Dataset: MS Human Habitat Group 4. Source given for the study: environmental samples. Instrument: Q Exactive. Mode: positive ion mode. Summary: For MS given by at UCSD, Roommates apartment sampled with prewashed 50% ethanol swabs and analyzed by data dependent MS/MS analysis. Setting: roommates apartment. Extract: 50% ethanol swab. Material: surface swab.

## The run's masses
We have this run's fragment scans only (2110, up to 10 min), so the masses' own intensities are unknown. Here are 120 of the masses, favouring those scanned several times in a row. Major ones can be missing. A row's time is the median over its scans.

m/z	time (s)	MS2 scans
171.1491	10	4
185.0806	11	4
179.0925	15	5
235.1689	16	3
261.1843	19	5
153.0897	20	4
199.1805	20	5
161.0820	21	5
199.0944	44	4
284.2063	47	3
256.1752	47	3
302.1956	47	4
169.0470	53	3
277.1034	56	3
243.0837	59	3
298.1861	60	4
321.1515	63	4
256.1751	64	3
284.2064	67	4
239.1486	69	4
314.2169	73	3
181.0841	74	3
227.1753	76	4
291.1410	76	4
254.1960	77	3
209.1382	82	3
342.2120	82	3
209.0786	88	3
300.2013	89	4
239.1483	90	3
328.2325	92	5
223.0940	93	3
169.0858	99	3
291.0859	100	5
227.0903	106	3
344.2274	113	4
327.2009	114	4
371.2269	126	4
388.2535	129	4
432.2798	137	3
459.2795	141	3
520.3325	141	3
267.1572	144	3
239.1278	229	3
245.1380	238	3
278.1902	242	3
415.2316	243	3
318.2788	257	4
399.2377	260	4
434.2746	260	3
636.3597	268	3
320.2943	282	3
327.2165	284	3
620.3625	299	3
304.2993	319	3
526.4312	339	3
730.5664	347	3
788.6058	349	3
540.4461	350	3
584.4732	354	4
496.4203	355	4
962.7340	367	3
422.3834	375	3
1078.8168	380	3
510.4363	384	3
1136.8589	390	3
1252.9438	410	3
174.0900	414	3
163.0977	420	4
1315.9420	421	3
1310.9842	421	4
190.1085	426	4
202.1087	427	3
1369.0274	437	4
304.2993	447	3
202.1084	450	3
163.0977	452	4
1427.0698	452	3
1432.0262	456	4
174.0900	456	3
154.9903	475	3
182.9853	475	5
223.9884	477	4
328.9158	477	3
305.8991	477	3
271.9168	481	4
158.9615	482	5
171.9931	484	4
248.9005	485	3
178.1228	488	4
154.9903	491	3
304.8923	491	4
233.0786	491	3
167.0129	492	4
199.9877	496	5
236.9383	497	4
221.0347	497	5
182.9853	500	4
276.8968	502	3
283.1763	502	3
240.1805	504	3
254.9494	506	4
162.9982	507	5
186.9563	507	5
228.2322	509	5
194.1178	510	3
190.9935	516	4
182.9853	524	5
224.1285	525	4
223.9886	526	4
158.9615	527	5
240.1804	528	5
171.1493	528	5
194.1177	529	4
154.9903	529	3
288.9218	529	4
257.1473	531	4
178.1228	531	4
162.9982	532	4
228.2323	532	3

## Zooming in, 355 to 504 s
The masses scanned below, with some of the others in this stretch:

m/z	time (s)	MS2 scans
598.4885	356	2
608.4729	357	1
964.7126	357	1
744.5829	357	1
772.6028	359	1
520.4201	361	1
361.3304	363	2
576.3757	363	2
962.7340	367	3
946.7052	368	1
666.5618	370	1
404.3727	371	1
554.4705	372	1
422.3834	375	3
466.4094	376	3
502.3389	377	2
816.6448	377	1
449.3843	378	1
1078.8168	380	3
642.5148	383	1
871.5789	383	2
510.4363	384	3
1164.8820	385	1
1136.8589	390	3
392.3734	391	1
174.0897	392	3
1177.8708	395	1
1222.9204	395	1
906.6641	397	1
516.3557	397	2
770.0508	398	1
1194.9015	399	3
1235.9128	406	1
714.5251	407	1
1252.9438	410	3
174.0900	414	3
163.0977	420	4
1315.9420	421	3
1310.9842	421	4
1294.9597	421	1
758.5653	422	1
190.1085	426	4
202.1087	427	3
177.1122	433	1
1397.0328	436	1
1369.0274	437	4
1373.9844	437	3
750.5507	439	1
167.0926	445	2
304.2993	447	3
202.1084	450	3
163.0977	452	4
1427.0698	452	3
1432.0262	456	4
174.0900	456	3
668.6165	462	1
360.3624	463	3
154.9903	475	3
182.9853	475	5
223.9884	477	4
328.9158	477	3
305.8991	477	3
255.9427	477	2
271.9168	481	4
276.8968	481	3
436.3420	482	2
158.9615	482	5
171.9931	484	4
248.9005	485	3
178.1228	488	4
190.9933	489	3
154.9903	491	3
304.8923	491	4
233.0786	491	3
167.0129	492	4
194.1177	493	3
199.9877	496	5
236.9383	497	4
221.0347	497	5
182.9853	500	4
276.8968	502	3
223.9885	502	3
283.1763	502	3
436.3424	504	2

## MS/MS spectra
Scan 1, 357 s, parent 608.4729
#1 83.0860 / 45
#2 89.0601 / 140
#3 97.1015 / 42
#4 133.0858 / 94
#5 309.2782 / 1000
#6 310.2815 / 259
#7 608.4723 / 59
Ion C32H66NO9+, likely [M+NH4]+ of C32H62O9; structure open. Class: Fatty Acyls.
Structure candidates for C32H62O9 [M+NH4]+, most likely first:
- CCCCCCCCC=CCCCCCCCC(=O)OCCOCCOCCOCCOCCOCCOCCO (in silico), p=17%
- something else, p=83%
Peak formulas, by exact mass:
- m/z 608.4723 C32H66NO9+ (precursor)
- m/z 309.2782 C20H37O2+
- m/z 97.1015 C7H13+
- m/z 83.0860 C6H11+

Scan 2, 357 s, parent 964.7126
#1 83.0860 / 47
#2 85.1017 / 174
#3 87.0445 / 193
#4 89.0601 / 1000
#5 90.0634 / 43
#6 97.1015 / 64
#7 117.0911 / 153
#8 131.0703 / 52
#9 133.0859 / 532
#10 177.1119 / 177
Ion C48H102NO17+, likely [M+NH4]+ of C48H98O17; structure open.
Peak formulas, by exact mass:
- m/z 131.0703 C6H11O3+
- m/z 117.0911 C6H13O2+
- m/z 97.1015 C7H13+
- m/z 89.0601 C4H9O2+
- m/z 87.0445 C4H7O2+
- m/z 85.1017 C6H13+
- m/z 83.0860 C6H11+

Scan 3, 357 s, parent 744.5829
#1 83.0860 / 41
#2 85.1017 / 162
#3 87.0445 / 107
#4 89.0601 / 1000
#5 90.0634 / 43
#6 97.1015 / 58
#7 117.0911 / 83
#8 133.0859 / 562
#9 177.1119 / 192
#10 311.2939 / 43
Ion C38H82NO12+, likely [M+NH4]+ of C38H78O12; structure open.
Structure candidates for C38H78O12 [M+NH4]+, most likely first:
- CCCCCCCCCCCCCCCCOCCOCCOCCOCCOCCOCCOCCOCCOCCOCCOCCO, p=44%
- something else, p=56%
Peak formulas, by exact mass:
- m/z 311.2939 C20H39O2+
- m/z 117.0911 C6H13O2+
- m/z 97.1015 C7H13+
- m/z 89.0601 C4H9O2+
- m/z 87.0445 C4H7O2+
- m/z 85.1017 C6H13+
- m/z 83.0860 C6H11+

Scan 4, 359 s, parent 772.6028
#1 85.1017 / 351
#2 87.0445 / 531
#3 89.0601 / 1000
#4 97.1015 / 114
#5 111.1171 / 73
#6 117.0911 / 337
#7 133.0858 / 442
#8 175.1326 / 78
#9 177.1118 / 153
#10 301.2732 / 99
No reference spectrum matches. No formula scored well. Fragments with one fitting formula: 117.0911 C6H13O2+, 111.1171 C8H15+, 97.1015 C7H13+, 89.0601 C4H9O2+, 87.0445 C4H7O2+, 85.1017 C6H13+. Often a marker: 89.0601 (polyethylene glycol unit); isomers are possible.

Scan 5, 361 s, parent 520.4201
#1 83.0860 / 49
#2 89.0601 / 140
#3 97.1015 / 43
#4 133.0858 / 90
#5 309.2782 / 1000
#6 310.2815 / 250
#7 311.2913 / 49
Ion C28H58NO7+, likely [M+NH4]+ of C28H54O7; structure open. Some main peaks are unassigned, so the spectrum may be mixed.

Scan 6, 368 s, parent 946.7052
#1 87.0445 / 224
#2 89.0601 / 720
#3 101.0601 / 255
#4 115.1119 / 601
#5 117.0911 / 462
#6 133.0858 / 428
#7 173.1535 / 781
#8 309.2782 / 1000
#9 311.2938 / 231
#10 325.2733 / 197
Best ion formula, uncertain: C48H100NO16+. This ion alone may not settle the call.
Peak formulas, by exact mass:
- m/z 325.2733 C20H37O3+
- m/z 311.2938 C20H39O2+
- m/z 309.2782 C20H37O2+
- m/z 173.1535 C10H21O2+
- m/z 117.0911 C6H13O2+
- m/z 115.1119 C7H15O+
- m/z 101.0601 C5H9O2+
- m/z 89.0601 C4H9O2+
- m/z 87.0445 C4H7O2+

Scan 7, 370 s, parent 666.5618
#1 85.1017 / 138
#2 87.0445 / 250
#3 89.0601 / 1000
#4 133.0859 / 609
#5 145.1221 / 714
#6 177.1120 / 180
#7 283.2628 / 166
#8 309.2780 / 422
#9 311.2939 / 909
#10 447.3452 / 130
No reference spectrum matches. No formula scored well. Fragments with one fitting formula: 89.0601 C4H9O2+, 87.0445 C4H7O2+, 85.1017 C6H13+. Often a marker: 89.0601 (polyethylene glycol unit); isomers are possible.

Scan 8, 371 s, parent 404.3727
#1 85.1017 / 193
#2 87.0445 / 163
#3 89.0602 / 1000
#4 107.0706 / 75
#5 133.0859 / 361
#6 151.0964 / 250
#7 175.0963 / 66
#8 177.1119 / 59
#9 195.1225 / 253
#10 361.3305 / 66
Composition C23H50NO4+; not identified further. This ion alone may not settle the call.
Peak formulas, by exact mass:
- m/z 361.3305 C21H45O4+ (C2H5N lost)
- m/z 175.0963 C8H15O4+
- m/z 151.0964 C6H15O4+
- m/z 107.0706 C4H11O3+
- m/z 87.0445 C4H7O2+
- m/z 85.1017 C6H13+

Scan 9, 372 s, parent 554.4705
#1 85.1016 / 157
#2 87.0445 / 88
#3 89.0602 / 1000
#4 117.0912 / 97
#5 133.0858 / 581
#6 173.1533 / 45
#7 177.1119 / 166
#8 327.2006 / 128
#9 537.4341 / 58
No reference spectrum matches. No formula scored well. Fragments with one fitting formula: 117.0912 C6H13O2+, 89.0602 C4H9O2+, 87.0445 C4H7O2+, 85.1016 C6H13+. Often a marker: 89.0602 (polyethylene glycol unit); isomers are possible.

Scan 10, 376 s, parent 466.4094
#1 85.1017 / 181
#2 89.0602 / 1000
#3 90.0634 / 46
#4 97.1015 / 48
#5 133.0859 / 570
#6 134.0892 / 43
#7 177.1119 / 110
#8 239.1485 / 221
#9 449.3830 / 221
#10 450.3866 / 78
[M+NH4]+ of C25H52O6; a weak lead is CCCCCCCCCCCCCCCOCCOCCOCCOCCOCCO or something close to it. Class: Organooxygen compounds.
Peak formulas, by exact mass:
- m/z 449.3830 C25H53O6+ (NH3 lost)
- m/z 239.1485 C10H23O6+
- m/z 97.1015 C7H13+
- m/z 85.1017 C6H13+

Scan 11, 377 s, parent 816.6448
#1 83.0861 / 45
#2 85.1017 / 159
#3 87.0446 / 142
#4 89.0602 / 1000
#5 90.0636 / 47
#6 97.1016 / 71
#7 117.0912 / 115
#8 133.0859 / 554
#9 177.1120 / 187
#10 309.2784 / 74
Ion C42H90NO13+, likely [M+NH4]+ of C42H86O13; structure open.
Peak formulas, by exact mass:
- m/z 309.2784 C20H37O2+
- m/z 117.0912 C6H13O2+
- m/z 97.1016 C7H13+
- m/z 89.0602 C4H9O2+
- m/z 87.0446 C4H7O2+
- m/z 85.1017 C6H13+
- m/z 83.0861 C6H11+

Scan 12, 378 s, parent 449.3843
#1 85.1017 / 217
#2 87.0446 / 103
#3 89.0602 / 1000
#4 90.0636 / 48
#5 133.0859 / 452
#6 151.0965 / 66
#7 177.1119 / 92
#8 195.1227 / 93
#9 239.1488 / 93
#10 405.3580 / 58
Elutes with scan 10, and the two masses fit one molecule, C25H52O6, as [M+NH4]+ there and [M+H]+ here. The ion is then C25H53O6+.
Peak formulas, by exact mass:
- m/z 405.3580 C23H49O5+ (C2H4O lost)
- m/z 239.1488 C10H23O6+
- m/z 195.1227 C8H19O5+
- m/z 151.0965 C6H15O4+
- m/z 87.0446 C4H7O2+
- m/z 85.1017 C6H13+

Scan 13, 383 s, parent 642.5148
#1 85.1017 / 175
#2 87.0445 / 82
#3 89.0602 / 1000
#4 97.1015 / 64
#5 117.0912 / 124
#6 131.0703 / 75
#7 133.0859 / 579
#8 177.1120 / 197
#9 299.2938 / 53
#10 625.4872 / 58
Composition C33H72NO10+; not identified further.
Peak formulas, by exact mass:
- m/z 625.4872 C33H69O10+ (NH3 lost)
- m/z 299.2938 C19H39O2+
- m/z 131.0703 C6H11O3+
- m/z 117.0912 C6H13O2+
- m/z 97.1015 C7H13+
- m/z 89.0602 C4H9O2+
- m/z 87.0445 C4H7O2+
- m/z 85.1017 C6H13+

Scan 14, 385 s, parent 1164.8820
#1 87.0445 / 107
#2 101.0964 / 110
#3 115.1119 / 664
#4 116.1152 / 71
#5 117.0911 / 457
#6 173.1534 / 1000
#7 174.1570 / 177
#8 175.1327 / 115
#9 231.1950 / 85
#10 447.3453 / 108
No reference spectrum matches. No formula scored well. Fragments with one fitting formula: 117.0911 C6H13O2+, 115.1119 C7H15O+, 101.0964 C6H13O+, 87.0445 C4H7O2+.

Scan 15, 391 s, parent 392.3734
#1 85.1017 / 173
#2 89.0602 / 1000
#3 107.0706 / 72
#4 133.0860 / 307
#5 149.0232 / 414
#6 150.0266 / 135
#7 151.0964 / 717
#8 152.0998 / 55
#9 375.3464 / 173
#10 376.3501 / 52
Ion C22H50NO4+, likely [M+NH4]+ of C22H46O4; structure open. Class: Organooxygen compounds.
Structure candidates for C22H46O4 [M+NH4]+, most likely first:
- 2-[2-(2-hexadecoxyethoxy)ethoxy]ethanol, CCCCCCCCCCCCCCCCOCCOCCOCCO, p=61%
- something else, p=39%
Peak formulas, by exact mass:
- m/z 375.3464 C22H47O4+ (NH3 lost)
- m/z 151.0964 C6H15O4+
- m/z 107.0706 C4H11O3+
- m/z 85.1017 C6H13+

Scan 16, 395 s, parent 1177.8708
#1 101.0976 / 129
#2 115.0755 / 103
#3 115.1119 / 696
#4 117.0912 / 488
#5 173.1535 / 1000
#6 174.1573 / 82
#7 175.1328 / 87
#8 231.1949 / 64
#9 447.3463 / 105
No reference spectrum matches. No formula scored well. Fragments with one fitting formula: 117.0912 C6H13O2+, 115.1119 C7H15O+, 115.0755 C6H11O2+.

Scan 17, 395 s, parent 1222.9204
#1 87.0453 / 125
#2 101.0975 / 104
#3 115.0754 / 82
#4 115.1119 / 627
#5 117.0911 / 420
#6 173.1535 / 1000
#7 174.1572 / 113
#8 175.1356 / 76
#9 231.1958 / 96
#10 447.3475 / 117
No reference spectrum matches. No formula scored well. Fragments with one fitting formula: 117.0911 C6H13O2+, 115.1119 C7H15O+, 115.0754 C6H11O2+.

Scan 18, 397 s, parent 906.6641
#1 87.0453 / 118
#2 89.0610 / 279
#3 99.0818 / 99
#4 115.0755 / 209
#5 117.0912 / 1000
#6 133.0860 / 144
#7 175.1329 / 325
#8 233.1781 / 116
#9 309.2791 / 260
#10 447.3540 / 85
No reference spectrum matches. No formula scored well. Fragments with one fitting formula: 117.0912 C6H13O2+, 115.0755 C6H11O2+.

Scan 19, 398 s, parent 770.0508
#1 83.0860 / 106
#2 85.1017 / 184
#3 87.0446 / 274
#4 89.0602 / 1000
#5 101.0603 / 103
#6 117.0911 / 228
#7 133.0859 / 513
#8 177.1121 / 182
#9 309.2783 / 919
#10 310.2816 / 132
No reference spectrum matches. No formula scored well. Fragments with one fitting formula: 117.0911 C6H13O2+, 101.0603 C5H9O2+, 89.0602 C4H9O2+, 87.0446 C4H7O2+, 85.1017 C6H13+, 83.0860 C6H11+. Often a marker: 89.0602 (polyethylene glycol unit); isomers are possible.

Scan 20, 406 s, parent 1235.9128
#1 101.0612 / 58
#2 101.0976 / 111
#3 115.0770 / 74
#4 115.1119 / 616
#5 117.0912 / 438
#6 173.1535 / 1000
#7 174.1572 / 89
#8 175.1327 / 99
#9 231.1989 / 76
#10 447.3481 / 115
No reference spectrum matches. No formula scored well. Fragments with one fitting formula: 117.0912 C6H13O2+, 115.1119 C7H15O+.

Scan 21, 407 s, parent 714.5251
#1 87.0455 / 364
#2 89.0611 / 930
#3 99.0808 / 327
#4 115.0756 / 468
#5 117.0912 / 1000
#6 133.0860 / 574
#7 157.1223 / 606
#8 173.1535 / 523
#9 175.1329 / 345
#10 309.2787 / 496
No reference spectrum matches. No formula scored well. Fragments with one fitting formula: 157.1223 C9H17O2+, 117.0912 C6H13O2+, 115.0756 C6H11O2+, 99.0808 C6H11O+.

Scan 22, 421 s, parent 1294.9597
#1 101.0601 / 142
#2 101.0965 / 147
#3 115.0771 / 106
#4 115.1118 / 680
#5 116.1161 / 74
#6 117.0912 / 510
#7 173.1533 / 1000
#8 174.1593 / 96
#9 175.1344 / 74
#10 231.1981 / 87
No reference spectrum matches. No formula scored well. Fragments with one fitting formula: 117.0912 C6H13O2+, 115.1118 C7H15O+, 101.0965 C6H13O+, 101.0601 C5H9O2+.

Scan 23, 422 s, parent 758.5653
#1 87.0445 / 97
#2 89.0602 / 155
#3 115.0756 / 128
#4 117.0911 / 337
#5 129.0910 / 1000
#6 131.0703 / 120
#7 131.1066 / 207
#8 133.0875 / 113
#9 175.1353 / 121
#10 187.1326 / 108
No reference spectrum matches. No formula scored well. Fragments with one fitting formula: 131.1066 C7H15O2+, 131.0703 C6H11O3+, 129.0910 C7H13O2+, 117.0911 C6H13O2+, 115.0756 C6H11O2+, 89.0602 C4H9O2+, 87.0445 C4H7O2+. Often a marker: 89.0602 (polyethylene glycol unit); isomers are possible.

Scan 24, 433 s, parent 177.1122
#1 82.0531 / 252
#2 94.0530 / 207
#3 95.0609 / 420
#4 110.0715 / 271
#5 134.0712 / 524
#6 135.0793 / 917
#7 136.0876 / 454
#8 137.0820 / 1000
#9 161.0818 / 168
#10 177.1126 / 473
Composition C9H13N4+; not identified further.
Peak formulas, by exact mass:
- m/z 161.0818 C8H9N4+ (CH4 lost)
- m/z 137.0820 C6H9N4+ (C3H4 lost)
- m/z 136.0876 C7H10N3+ (C2H3N lost)
- m/z 135.0793 C7H9N3+•
- m/z 134.0712 C7H8N3+ (C2H5N lost)
- m/z 110.0715 C5H8N3+ (C4H5N lost)
- m/z 95.0609 C5H7N2+ (C4H6N2 lost)
- m/z 94.0530 C5H6N2+•

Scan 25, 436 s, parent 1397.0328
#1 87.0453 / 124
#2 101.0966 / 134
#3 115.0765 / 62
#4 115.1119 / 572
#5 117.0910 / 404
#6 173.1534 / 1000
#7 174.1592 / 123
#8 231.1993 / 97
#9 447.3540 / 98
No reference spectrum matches. No formula scored well. Fragments with one fitting formula: 117.0910 C6H13O2+, 115.1119 C7H15O+, 101.0966 C6H13O+.

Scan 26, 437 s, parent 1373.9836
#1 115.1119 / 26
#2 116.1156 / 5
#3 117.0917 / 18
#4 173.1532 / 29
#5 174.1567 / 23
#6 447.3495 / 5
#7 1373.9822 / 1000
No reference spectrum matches. No formula scored well. Fragments with one fitting formula: 117.0917 C6H13O2+, 115.1119 C7H15O+.

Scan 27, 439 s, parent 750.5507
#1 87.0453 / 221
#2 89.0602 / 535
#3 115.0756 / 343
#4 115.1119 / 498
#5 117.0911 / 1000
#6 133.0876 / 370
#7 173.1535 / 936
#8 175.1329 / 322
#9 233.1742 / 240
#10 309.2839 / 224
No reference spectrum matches. Tentative formulas, best first: C43H76NO9+, score 0.63. If right, neutral C43H75NO9, [M+H]+. If C43H76NO9+: peaks explained: 233.1742 C12H25O4+, 175.1329 C9H19O3+, 173.1535 C10H21O2+, 117.0911 C6H13O2+, 115.1119 C7H15O+, 115.0756 C6H11O2+.

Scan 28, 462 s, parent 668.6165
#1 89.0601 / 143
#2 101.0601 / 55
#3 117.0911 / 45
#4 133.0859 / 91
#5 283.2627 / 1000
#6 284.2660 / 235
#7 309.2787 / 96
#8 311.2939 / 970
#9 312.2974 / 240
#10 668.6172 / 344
Best ion formula, uncertain: C41H82NO5+.
Peak formulas, by exact mass:
- m/z 668.6172 C41H82NO5+ (precursor)
- m/z 311.2939 C20H39O2+
- m/z 309.2787 C20H37O2+
- m/z 283.2627 C18H35O2+
- m/z 117.0911 C6H13O2+
- m/z 101.0601 C5H9O2+

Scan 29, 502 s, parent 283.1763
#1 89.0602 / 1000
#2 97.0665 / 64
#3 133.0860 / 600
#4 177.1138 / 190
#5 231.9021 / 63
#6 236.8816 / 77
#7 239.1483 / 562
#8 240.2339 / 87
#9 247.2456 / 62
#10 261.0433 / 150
Best ion formula, uncertain: C13H23N4O3+.

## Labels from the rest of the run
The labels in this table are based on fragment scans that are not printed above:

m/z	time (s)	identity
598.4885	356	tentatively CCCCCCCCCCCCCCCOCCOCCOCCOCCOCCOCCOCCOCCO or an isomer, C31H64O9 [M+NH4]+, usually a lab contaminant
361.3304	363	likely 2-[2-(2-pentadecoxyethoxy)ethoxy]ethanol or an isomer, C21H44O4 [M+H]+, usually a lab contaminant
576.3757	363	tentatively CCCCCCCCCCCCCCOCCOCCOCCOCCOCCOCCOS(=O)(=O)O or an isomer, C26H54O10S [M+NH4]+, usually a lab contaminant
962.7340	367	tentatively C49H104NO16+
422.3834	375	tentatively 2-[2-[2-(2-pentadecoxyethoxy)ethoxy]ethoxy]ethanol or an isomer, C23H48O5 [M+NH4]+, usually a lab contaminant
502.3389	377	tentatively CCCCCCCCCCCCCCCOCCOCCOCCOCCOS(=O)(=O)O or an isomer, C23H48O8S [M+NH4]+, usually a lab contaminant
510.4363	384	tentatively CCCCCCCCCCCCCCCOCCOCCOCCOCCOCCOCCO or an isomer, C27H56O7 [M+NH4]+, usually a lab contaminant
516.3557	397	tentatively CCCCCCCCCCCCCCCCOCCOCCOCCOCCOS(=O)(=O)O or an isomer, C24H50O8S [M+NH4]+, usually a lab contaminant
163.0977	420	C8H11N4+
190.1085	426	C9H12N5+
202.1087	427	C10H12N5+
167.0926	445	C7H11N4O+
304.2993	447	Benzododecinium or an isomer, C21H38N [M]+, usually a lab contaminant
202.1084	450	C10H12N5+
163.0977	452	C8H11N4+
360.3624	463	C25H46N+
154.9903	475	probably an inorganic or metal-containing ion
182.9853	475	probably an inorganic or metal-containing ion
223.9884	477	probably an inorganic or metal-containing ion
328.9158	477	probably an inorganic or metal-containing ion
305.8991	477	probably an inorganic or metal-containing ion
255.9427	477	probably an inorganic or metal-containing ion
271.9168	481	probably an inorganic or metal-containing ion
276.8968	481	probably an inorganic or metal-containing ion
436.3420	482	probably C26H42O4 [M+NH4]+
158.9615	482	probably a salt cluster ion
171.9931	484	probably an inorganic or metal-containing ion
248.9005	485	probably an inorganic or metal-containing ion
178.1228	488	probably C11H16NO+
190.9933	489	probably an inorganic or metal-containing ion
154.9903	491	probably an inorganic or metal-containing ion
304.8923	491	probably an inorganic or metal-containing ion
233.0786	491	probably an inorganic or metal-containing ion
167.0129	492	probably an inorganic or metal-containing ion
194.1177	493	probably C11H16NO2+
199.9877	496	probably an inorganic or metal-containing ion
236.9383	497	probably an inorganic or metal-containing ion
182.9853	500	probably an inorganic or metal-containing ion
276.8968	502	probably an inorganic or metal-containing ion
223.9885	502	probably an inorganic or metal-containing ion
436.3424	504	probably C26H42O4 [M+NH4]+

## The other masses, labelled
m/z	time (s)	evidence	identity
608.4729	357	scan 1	probably C32H62O9 [M+NH4]+
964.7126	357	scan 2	probably C48H98O17 [M+NH4]+
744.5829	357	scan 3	probably C38H78O12 [M+NH4]+, in a PEG-type series, so probably a contaminant
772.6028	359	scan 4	unknown
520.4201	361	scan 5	probably C28H54O7 [M+NH4]+ (the spectrum may be mixed)
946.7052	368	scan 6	tentatively C48H100NO16+
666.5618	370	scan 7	unknown
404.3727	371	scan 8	probably C23H50NO4+
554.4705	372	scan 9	unknown
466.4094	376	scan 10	tentatively CCCCCCCCCCCCCCCOCCOCCOCCOCCOCCO or an isomer, C25H52O6 [M+NH4]+, usually a lab contaminant
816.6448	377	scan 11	probably C42H86O13 [M+NH4]+
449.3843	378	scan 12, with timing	probably [M+H]+ of the molecule that gives 466.4094 (tentatively CCCCCCCCCCCCCCCOCCOCCOCCOCCOCCO or an isomer), usually a lab contaminant
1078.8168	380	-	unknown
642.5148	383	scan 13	C33H72NO10+, in a PEG-type series, so probably a contaminant
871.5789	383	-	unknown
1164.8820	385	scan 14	unknown
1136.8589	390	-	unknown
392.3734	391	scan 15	probably C22H46O4 [M+NH4]+
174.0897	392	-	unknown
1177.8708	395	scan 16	unknown
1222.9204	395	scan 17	unknown
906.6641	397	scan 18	unknown
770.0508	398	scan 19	unknown
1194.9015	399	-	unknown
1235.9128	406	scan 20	unknown
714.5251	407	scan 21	unknown
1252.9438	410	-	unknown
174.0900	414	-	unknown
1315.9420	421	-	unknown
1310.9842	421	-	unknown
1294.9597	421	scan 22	unknown
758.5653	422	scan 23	unknown
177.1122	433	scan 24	C9H13N4+
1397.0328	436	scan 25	unknown
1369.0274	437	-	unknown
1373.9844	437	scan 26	unknown
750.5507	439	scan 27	unknown
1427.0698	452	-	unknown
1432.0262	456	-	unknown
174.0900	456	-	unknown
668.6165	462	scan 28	tentatively C41H82NO5+
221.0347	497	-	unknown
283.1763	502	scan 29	tentatively C13H23N4O3+

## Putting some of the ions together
- At 376 s, 2 masses probably come from one molecule, tentatively CCCCCCCCCCCCCCCOCCOCCOCCOCCOCCO or an isomer (C25H52O6), usually a lab contaminant: 466.4094 [M+NH4]+ and 449.3843 [M+H]+.